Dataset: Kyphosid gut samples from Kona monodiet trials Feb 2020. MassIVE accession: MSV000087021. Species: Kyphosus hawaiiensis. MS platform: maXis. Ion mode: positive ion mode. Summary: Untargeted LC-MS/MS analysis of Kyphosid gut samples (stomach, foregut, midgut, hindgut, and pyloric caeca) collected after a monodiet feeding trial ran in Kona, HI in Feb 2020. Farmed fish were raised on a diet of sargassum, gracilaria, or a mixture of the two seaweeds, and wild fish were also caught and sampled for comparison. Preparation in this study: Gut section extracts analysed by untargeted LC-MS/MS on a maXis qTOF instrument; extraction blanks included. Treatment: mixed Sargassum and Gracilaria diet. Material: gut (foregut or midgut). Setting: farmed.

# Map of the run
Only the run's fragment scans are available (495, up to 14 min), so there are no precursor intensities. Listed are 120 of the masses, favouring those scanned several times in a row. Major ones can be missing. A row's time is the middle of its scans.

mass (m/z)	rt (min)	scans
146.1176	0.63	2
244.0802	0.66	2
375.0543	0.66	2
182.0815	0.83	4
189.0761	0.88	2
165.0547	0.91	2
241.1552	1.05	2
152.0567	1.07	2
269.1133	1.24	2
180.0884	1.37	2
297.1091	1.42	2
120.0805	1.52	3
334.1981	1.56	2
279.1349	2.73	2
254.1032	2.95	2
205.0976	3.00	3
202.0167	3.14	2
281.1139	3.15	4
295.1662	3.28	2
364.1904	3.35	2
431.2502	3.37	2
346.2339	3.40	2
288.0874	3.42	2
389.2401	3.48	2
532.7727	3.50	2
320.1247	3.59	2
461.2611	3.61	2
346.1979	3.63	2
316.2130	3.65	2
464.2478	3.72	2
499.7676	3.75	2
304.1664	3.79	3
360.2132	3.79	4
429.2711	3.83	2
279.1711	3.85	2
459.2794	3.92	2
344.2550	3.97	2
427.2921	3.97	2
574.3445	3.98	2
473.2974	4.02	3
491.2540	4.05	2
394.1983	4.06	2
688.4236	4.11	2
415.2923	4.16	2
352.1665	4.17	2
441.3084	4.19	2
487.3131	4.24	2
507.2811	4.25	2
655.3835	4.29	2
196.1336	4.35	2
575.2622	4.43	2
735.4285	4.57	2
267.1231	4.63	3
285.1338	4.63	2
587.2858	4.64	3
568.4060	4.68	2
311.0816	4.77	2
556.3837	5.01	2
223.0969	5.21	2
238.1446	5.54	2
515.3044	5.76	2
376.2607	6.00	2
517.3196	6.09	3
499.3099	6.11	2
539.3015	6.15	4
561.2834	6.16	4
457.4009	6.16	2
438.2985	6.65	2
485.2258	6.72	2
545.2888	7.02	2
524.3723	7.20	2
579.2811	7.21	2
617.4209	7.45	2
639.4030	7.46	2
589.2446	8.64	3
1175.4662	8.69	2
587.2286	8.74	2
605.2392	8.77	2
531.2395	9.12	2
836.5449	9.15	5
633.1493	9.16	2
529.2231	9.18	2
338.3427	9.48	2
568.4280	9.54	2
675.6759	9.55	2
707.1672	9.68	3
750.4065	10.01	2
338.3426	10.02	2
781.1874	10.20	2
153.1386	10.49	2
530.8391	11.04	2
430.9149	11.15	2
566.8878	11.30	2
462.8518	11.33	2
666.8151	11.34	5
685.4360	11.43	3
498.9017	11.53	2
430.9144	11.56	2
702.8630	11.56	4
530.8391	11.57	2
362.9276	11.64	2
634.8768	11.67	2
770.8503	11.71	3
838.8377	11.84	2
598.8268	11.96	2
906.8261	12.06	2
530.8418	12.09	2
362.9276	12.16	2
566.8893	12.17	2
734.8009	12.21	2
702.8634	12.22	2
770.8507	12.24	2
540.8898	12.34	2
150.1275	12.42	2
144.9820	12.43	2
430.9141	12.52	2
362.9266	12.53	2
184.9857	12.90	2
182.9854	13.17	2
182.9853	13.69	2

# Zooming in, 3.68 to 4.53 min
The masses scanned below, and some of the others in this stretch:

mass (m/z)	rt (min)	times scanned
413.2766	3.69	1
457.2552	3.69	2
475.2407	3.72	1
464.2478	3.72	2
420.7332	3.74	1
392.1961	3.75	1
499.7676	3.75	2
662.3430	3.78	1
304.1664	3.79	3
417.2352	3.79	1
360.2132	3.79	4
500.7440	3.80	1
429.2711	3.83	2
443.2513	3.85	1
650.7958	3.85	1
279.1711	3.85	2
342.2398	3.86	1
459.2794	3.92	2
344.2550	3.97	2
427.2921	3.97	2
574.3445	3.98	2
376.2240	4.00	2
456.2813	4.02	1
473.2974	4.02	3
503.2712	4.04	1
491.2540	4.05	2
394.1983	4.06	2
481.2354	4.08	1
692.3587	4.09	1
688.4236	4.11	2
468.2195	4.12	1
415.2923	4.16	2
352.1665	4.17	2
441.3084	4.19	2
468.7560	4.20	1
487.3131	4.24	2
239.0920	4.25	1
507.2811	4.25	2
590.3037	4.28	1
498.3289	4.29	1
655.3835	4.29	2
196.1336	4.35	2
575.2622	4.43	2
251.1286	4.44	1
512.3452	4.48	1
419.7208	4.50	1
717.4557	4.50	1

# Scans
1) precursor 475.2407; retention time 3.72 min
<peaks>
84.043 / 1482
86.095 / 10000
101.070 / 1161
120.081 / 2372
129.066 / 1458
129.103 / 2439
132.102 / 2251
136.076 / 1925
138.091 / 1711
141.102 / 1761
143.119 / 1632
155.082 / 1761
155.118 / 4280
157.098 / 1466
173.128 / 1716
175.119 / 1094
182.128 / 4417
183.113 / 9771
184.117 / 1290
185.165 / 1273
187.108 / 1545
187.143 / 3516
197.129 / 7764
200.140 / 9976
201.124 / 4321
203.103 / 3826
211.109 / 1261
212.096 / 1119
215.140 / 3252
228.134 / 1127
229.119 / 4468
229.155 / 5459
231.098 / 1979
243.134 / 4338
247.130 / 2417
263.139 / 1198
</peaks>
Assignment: Best ion formula, uncertain: C20H35N4O9+. The call may need more than this one scan.
Peaks:
  263.139 = C14H19N2O3+
  247.130 = C13H17N3O2+•
  243.134 = C11H19N2O4+
  231.098 = C9H15N2O5+
  211.109 = C13H13N3+•
  203.103 = C8H15N2O4+
  201.124 = C9H17N2O3+
  187.143 = C9H19N2O2+
  185.165 = C10H21N2O+
  182.128 = C9H16N3O+
  173.128 = C8H17N2O2+
  155.118 = C8H15N2O+
  141.102 = C7H13N2O+
  138.091 = C8H12NO+
  136.076 = C8H10NO+
  132.102 = C6H14NO2+
  129.066 = C5H9N2O2+
  120.081 = C8H10N+
  101.070 = C4H9N2O+
  86.095 = C5H12N+
  84.043 = C4H6NO+

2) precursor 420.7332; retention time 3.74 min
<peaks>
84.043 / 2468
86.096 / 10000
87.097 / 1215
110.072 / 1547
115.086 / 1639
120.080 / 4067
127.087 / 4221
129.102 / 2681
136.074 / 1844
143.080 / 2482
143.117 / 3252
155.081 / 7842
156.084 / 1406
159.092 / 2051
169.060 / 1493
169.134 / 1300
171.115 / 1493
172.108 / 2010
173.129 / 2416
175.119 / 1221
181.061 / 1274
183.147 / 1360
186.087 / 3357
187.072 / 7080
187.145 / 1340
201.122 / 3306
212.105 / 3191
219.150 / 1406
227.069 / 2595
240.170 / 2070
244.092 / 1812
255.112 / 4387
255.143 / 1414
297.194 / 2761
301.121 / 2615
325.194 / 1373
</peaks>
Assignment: By mass alone: 171.115 C13H15+, 169.060 C7H9N2O3+, 129.102 C6H13N2O+, 127.087 C6H11N2O+, 120.080 C8H10N+, 115.086 C5H11N2O+, 86.096 C5H12N+. Possible markers: 120.080 (phenylalanine immonium), 86.096 (leucine or isoleucine immonium).

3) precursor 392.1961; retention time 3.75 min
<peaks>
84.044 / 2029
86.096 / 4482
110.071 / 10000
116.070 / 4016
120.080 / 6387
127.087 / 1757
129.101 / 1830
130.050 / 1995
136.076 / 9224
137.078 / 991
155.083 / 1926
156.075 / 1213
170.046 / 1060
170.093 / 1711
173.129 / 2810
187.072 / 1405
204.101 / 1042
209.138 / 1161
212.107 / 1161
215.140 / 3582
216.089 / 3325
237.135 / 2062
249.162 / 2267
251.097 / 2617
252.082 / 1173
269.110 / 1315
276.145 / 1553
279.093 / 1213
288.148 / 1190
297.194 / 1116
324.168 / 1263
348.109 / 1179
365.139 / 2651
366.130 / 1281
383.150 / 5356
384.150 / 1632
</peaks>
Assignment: By mass alone: 136.076 C8H10NO+, 130.050 C5H8NO3+, 120.080 C8H10N+, 116.070 C5H10NO2+, 110.071 C5H8N3+, 86.096 C5H12N+, 84.044 C4H6NO+. Possible markers: 136.076 (tyrosine immonium), 120.080 (phenylalanine immonium), 110.071 (histidine immonium).

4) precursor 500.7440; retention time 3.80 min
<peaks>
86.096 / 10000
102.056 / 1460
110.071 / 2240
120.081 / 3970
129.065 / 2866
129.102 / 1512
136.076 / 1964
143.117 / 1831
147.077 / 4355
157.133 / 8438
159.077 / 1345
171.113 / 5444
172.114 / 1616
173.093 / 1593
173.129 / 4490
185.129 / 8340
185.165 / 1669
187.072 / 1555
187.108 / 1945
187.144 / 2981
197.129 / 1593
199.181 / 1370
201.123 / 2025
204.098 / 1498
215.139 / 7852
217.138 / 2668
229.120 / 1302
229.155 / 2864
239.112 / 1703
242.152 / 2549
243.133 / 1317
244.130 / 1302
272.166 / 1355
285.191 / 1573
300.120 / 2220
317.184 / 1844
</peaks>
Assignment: By mass alone: 157.133 C8H17N2O+, 143.117 C7H15N2O+, 136.076 C8H10NO+, 129.102 C6H13N2O+, 129.065 C5H9N2O2+, 120.081 C8H10N+, 86.096 C5H12N+. Possible markers: 136.076 (tyrosine immonium), 120.081 (phenylalanine immonium), 86.096 (leucine or isoleucine immonium).

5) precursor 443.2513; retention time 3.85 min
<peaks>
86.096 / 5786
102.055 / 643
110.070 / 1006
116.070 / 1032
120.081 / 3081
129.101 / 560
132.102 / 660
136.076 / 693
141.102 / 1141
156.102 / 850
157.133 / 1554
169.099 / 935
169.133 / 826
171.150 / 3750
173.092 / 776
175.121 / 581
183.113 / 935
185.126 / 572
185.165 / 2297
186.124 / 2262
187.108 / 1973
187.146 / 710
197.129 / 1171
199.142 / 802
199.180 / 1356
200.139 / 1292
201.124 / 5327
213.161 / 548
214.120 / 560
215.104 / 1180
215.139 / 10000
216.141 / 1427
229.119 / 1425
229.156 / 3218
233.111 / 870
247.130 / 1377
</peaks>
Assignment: C20H35N4O7+; most likely C20H34N4O7 as [M+H]+. No structure assigned. This scan alone may not settle the call.
Peaks:
  247.130 = C13H17N3O2+•
  229.156 = C14H19N3+•
  229.119 = C13H15N3O+•
  215.139 = C10H19N2O3+
  215.104 = C12H13N3O+•
  200.139 = C9H18N3O2+
  199.180 = C11H23N2O+
  187.108 = C8H15N2O3+
  185.165 = C10H21N2O+
  183.113 = C9H15N2O2+
  173.092 = C7H13N2O3+
  169.133 = C9H17N2O+
  157.133 = C8H17N2O+
  141.102 = C7H13N2O+
  136.076 = C8H10NO+
  132.102 = C6H14NO2+
  129.101 = C6H13N2O+
  120.081 = C8H10N+
  116.070 = C5H10NO2+
  110.070 = C5H8N3+
  102.055 = C4H8NO2+
  86.096 = C5H12N+

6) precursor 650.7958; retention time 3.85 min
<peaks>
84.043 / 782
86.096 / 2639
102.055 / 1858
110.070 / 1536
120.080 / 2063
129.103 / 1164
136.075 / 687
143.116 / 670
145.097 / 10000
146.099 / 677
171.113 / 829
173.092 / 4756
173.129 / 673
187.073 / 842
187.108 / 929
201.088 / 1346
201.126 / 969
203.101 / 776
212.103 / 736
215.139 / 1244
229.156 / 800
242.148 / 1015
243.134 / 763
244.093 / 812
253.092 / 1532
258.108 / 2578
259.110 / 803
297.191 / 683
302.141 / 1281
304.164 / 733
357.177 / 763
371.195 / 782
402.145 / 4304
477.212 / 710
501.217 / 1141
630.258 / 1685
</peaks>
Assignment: By mass alone: 145.097 C6H13N2O2+, 136.075 C8H10NO+, 120.080 C8H10N+, 110.070 C5H8N3+, 102.055 C4H8NO2+, 86.096 C5H12N+. Possible markers: 120.080 (phenylalanine immonium), 110.070 (histidine immonium), 86.096 (leucine or isoleucine immonium).

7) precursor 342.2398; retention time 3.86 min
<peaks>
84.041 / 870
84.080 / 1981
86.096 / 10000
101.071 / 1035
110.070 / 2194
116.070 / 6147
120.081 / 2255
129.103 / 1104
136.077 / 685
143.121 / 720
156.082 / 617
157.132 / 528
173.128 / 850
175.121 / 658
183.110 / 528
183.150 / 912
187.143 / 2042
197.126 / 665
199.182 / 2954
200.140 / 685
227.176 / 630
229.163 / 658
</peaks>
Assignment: C17H32N3O4+; most likely C17H31N3O4 as [M+H]+. No structure assigned. This scan alone may not settle the call.
Peaks:
  187.143 = C9H19N2O2+
  173.128 = C8H17N2O2+
  157.132 = C8H17N2O+
  129.103 = C6H13N2O+
  120.081 = C8H10N+
  116.070 = C5H10NO2+
  110.070 = C5H8N3+
  101.071 = C4H9N2O+
  86.096 = C5H12N+
  84.080 = C5H10N+

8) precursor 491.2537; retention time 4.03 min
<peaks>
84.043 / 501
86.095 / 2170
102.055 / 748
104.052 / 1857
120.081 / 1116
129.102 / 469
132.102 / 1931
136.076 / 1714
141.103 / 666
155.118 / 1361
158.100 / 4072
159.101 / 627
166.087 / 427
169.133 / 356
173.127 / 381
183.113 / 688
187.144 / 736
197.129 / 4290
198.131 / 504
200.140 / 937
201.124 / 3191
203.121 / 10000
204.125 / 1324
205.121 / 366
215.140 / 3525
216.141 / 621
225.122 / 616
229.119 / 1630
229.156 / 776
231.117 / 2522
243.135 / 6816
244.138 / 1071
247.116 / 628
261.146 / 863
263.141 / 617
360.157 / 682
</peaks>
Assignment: C21H39N4O7S+; most likely C21H38N4O7S as [M+H]+. No structure assigned. Likely class: Carboxylic acids and derivatives.
Peaks:
  360.157 = C15H26N3O5S+
  247.116 = C11H19O6+
  231.117 = C18H15+
  225.122 = C11H17N2O3+
  203.121 = C9H19N2OS+
  197.129 = C10H17N2O2+
  187.144 = C9H19N2O2+
  183.113 = C9H15N2O2+
  158.100 = C8H16NS+
  141.103 = C7H13N2O+
  136.076 = C8H10NO+
  132.102 = C6H14NO2+
  129.102 = C6H13N2O+
  120.081 = C8H10N+
  104.052 = C4H10NS+
  102.055 = C4H8NO2+
  86.095 = C5H12N+
  84.043 = C4H6NO+

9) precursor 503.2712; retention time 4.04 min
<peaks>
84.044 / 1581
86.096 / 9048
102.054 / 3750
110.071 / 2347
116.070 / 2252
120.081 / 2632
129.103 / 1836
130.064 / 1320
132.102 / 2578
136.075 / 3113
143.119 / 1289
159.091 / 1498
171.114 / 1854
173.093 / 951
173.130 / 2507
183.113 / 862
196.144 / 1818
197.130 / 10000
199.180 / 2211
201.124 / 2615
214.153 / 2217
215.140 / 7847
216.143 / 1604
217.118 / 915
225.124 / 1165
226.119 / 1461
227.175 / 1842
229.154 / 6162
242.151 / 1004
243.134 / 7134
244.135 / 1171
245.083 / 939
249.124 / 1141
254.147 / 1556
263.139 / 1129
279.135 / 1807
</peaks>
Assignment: By mass alone: 159.091 C10H11N2+, 132.102 C6H14NO2+, 120.081 C8H10N+, 116.070 C5H10NO2+, 110.071 C5H8N3+, 102.054 C4H8NO2+, 86.096 C5H12N+, 84.044 C4H6NO+. Possible markers: 120.081 (phenylalanine immonium), 110.071 (histidine immonium), 86.096 (leucine or isoleucine immonium).

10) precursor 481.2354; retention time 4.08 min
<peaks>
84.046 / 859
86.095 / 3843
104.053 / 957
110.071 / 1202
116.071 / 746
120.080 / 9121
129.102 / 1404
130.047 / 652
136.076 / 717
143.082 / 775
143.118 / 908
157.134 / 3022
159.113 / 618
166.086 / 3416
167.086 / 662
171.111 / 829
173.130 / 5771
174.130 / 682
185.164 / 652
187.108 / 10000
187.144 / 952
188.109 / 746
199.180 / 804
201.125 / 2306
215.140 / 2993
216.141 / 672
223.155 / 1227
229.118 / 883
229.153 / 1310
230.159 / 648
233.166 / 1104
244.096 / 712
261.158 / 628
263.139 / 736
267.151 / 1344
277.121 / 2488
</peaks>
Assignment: By mass alone: 143.118 C7H15N2O+, 129.102 C6H13N2O+, 120.080 C8H10N+, 110.071 C5H8N3+, 86.095 C5H12N+. Possible markers: 120.080 (phenylalanine immonium), 86.095 (leucine or isoleucine immonium).

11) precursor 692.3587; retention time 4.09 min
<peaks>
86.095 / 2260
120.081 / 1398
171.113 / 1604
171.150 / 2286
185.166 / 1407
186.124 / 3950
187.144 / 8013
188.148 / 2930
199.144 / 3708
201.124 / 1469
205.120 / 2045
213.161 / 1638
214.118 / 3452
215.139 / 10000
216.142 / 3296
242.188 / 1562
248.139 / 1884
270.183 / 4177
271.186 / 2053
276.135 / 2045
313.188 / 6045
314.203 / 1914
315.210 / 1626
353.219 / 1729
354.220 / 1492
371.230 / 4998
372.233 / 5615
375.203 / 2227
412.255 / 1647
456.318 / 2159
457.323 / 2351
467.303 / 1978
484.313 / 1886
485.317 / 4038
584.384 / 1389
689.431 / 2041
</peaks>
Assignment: By mass alone: 120.081 C8H10N+, 86.095 C5H12N+. Possible markers: 86.095 (leucine or isoleucine immonium).

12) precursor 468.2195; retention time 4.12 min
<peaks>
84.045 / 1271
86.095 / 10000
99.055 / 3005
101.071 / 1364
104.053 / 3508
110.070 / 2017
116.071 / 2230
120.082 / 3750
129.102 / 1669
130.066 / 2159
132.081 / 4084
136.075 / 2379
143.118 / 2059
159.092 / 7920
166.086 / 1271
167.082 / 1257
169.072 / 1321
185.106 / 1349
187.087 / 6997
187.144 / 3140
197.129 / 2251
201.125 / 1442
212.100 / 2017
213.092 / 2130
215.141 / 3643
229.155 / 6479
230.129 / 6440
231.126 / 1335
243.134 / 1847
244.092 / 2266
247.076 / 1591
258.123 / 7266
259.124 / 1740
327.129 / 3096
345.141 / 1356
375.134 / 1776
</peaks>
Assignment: By mass alone: 166.086 C9H12NO2+, 143.118 C7H15N2O+, 132.081 C9H10N+, 129.102 C6H13N2O+, 116.071 C5H10NO2+, 101.071 C4H9N2O+, 99.055 C4H7N2O+, 86.095 C5H12N+. Possible markers: 86.095 (leucine or isoleucine immonium).

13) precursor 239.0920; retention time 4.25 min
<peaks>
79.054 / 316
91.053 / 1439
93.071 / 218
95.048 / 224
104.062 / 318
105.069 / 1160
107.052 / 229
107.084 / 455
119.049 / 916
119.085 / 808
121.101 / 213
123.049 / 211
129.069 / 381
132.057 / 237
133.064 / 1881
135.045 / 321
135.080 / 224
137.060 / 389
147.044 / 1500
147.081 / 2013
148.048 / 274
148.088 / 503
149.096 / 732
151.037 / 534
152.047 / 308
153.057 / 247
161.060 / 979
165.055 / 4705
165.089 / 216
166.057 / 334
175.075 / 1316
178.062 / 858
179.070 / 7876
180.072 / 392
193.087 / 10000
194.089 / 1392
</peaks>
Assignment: C12H15O5+; most likely C12H14O5 as [M+H]+. No structure assigned.
Candidates for C12H14O5 [M+H]+, with the chance of each:
  3-carboxy-4-methyl-5-propylene-2-furanpropanoic acid, CC=Cc1oc(CCC(=O)O)c(C(=O)O)c1C 40%
  3,4-dimethyl-5-carboxyethyl-2-furanacrylic acid, Cc1c(C=CC(=O)O)oc(CCC(=O)O)c1C 5%
  something else 55%
Peaks:
  179.070 = C10H11O3+ (loss of C2H4O2)
  175.075 = C11H11O2+ (loss of CH2O2 + H2O)
  165.055 = C9H9O3+ (loss of C3H6O2)
  161.060 = C10H9O2+ (loss of C2H6O3)
  149.096 = C10H13O+ (loss of C2H2O4)
  147.081 = C10H11O+ (loss of C2H4O4)
  147.044 = C9H7O2+ (loss of C3H8O3)
  133.064 = C9H9O+
  119.085 = C9H11+
  119.049 = C8H7O+
  107.084 = C8H11+
  105.069 = C8H9+
  91.053 = C7H7+

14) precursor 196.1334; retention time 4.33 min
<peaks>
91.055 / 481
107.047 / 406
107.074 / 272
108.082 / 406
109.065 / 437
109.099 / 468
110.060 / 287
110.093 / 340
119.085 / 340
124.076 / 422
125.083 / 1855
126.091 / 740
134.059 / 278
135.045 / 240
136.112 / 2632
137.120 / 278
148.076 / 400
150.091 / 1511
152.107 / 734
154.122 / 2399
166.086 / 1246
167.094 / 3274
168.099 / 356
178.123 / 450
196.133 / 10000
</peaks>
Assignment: The ion is C11H18NO2+.
Peaks:
  196.133 = C11H18NO2+ precursor
  178.123 = C11H16NO+ (loss of H2O)
  167.094 = C9H13NO2+•
  166.086 = C9H12NO2+ (loss of C2H6)
  154.122 = C9H16NO+ (loss of C2H2O)
  152.107 = C9H14NO+ (loss of C2H4O)
  150.091 = C9H12NO+ (loss of C2H6O)
  136.112 = C9H14N+ (loss of C2H4O2)
  134.059 = C8H8NO+
  126.091 = C7H12NO+ (loss of C4H6O)
  124.076 = C7H10NO+ (loss of C4H8O)
  119.085 = C9H11+ (loss of C2H7NO2)
  110.060 = C6H8NO+ (loss of C5H10O)
  109.065 = C7H9O+ (loss of C4H9NO)
  91.055 = C7H7+

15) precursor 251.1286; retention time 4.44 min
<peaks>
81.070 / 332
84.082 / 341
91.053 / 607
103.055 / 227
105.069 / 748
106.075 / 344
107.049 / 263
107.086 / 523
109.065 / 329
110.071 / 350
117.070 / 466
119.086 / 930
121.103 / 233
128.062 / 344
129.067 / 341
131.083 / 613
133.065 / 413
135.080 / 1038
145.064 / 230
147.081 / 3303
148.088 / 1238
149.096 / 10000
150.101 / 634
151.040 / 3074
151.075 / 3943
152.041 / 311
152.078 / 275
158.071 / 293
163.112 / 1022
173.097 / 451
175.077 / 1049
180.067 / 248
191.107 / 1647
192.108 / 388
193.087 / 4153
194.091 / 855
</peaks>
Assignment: The ion is C14H19O4+.
Candidates for C14H18O4 [M+H]+, with the chance of each:
  C=C(C)C1C(=C)C(OC(C)=O)C=CC1OC(C)=O 10%
  [2-(acetyloxymethyl)-4,5-dimethylphenyl]methyl acetate, CC(=O)OCc1cc(C)c(C)cc1COC(C)=O 4%
  something else 86%
Peaks:
  191.107 = C12H15O2+ (loss of C2H4O2)
  163.112 = C11H15O+ (loss of C3H4O3)
  151.075 = C9H11O2+
  149.096 = C10H13O+
  148.088 = C10H12O+•
  147.081 = C10H11O+
  135.080 = C9H11O+
  133.065 = C9H9O+
  119.086 = C9H11+
  117.070 = C9H9+
  107.086 = C8H11+
  105.069 = C8H9+

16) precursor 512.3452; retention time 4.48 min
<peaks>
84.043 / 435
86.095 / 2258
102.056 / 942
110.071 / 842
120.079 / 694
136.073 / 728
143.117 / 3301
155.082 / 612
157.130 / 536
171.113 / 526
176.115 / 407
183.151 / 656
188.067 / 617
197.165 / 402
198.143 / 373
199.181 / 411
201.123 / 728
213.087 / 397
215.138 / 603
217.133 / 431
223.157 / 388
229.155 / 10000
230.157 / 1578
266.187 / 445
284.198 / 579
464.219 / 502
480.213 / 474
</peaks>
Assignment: C25H46N5O6+; most likely C25H45N5O6 as [M+H]+. No structure assigned.
Peaks:
  229.155 = C11H21N2O3+
  217.133 = C13H17N2O+
  215.138 = C10H19N2O3+
  201.123 = C9H17N2O3+
  197.165 = C11H21N2O+
  155.082 = C7H11N2O2+
  143.117 = C7H15N2O+
  110.071 = C5H8N3+
  102.056 = C4H8NO2+

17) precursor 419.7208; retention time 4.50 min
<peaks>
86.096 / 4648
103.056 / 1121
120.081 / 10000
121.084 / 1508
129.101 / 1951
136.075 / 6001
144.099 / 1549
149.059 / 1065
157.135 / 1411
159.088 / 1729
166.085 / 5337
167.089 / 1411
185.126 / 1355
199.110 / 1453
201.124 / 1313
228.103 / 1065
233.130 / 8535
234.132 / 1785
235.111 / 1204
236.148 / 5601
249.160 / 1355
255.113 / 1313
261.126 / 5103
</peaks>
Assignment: By mass alone: 136.075 C8H10NO+, 120.081 C8H10N+, 86.096 C5H12N+. Possible markers: 136.075 (tyrosine immonium), 120.081 (phenylalanine immonium), 86.096 (leucine or isoleucine immonium).

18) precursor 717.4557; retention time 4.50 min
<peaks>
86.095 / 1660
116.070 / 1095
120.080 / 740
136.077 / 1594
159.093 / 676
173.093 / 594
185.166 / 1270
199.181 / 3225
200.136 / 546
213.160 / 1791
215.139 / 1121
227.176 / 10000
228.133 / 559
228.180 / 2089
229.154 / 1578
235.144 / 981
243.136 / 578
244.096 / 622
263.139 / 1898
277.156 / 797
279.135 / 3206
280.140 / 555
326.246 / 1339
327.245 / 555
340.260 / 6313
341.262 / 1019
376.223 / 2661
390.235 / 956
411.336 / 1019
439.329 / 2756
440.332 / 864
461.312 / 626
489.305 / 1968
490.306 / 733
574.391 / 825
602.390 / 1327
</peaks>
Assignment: C37H61N6O8+; most likely C37H60N6O8 as [M+H]+. No structure assigned.

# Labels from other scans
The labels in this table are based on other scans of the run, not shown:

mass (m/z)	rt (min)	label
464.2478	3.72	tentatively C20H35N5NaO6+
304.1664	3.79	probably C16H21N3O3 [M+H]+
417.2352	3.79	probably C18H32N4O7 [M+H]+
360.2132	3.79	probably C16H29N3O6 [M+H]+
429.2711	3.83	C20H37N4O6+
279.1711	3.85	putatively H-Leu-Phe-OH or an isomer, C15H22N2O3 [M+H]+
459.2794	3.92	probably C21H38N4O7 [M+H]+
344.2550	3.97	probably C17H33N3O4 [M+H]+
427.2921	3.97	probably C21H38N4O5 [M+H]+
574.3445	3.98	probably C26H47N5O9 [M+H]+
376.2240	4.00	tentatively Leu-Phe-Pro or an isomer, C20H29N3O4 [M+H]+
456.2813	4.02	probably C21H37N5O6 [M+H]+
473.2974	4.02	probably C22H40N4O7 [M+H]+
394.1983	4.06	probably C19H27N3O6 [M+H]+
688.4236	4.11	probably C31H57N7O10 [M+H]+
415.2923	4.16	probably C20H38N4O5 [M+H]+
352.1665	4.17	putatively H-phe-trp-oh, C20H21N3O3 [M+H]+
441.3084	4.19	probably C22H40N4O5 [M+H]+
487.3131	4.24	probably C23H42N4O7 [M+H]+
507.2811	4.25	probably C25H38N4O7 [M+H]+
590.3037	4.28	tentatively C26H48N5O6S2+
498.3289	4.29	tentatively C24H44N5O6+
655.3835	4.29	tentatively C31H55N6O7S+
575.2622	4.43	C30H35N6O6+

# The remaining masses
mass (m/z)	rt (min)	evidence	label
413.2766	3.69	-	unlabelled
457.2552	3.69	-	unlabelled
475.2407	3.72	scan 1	tentatively C20H35N4O9+
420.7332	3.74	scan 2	unlabelled
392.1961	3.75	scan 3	unlabelled
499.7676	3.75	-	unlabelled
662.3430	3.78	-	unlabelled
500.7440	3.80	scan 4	unlabelled
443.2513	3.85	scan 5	probably C20H34N4O7 [M+H]+
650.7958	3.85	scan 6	unlabelled
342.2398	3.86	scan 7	probably C17H31N3O4 [M+H]+
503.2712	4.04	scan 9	unlabelled
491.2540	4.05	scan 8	probably C21H38N4O7S [M+H]+
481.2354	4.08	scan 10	unlabelled
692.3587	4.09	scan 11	unlabelled
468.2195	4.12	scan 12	unlabelled
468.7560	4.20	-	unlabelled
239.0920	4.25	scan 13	probably C12H14O5 [M+H]+
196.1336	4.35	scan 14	C11H18NO2+
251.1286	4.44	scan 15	C14H19O4+
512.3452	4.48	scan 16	probably C25H45N5O6 [M+H]+
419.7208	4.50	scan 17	unlabelled
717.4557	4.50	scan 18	probably C37H60N6O8 [M+H]+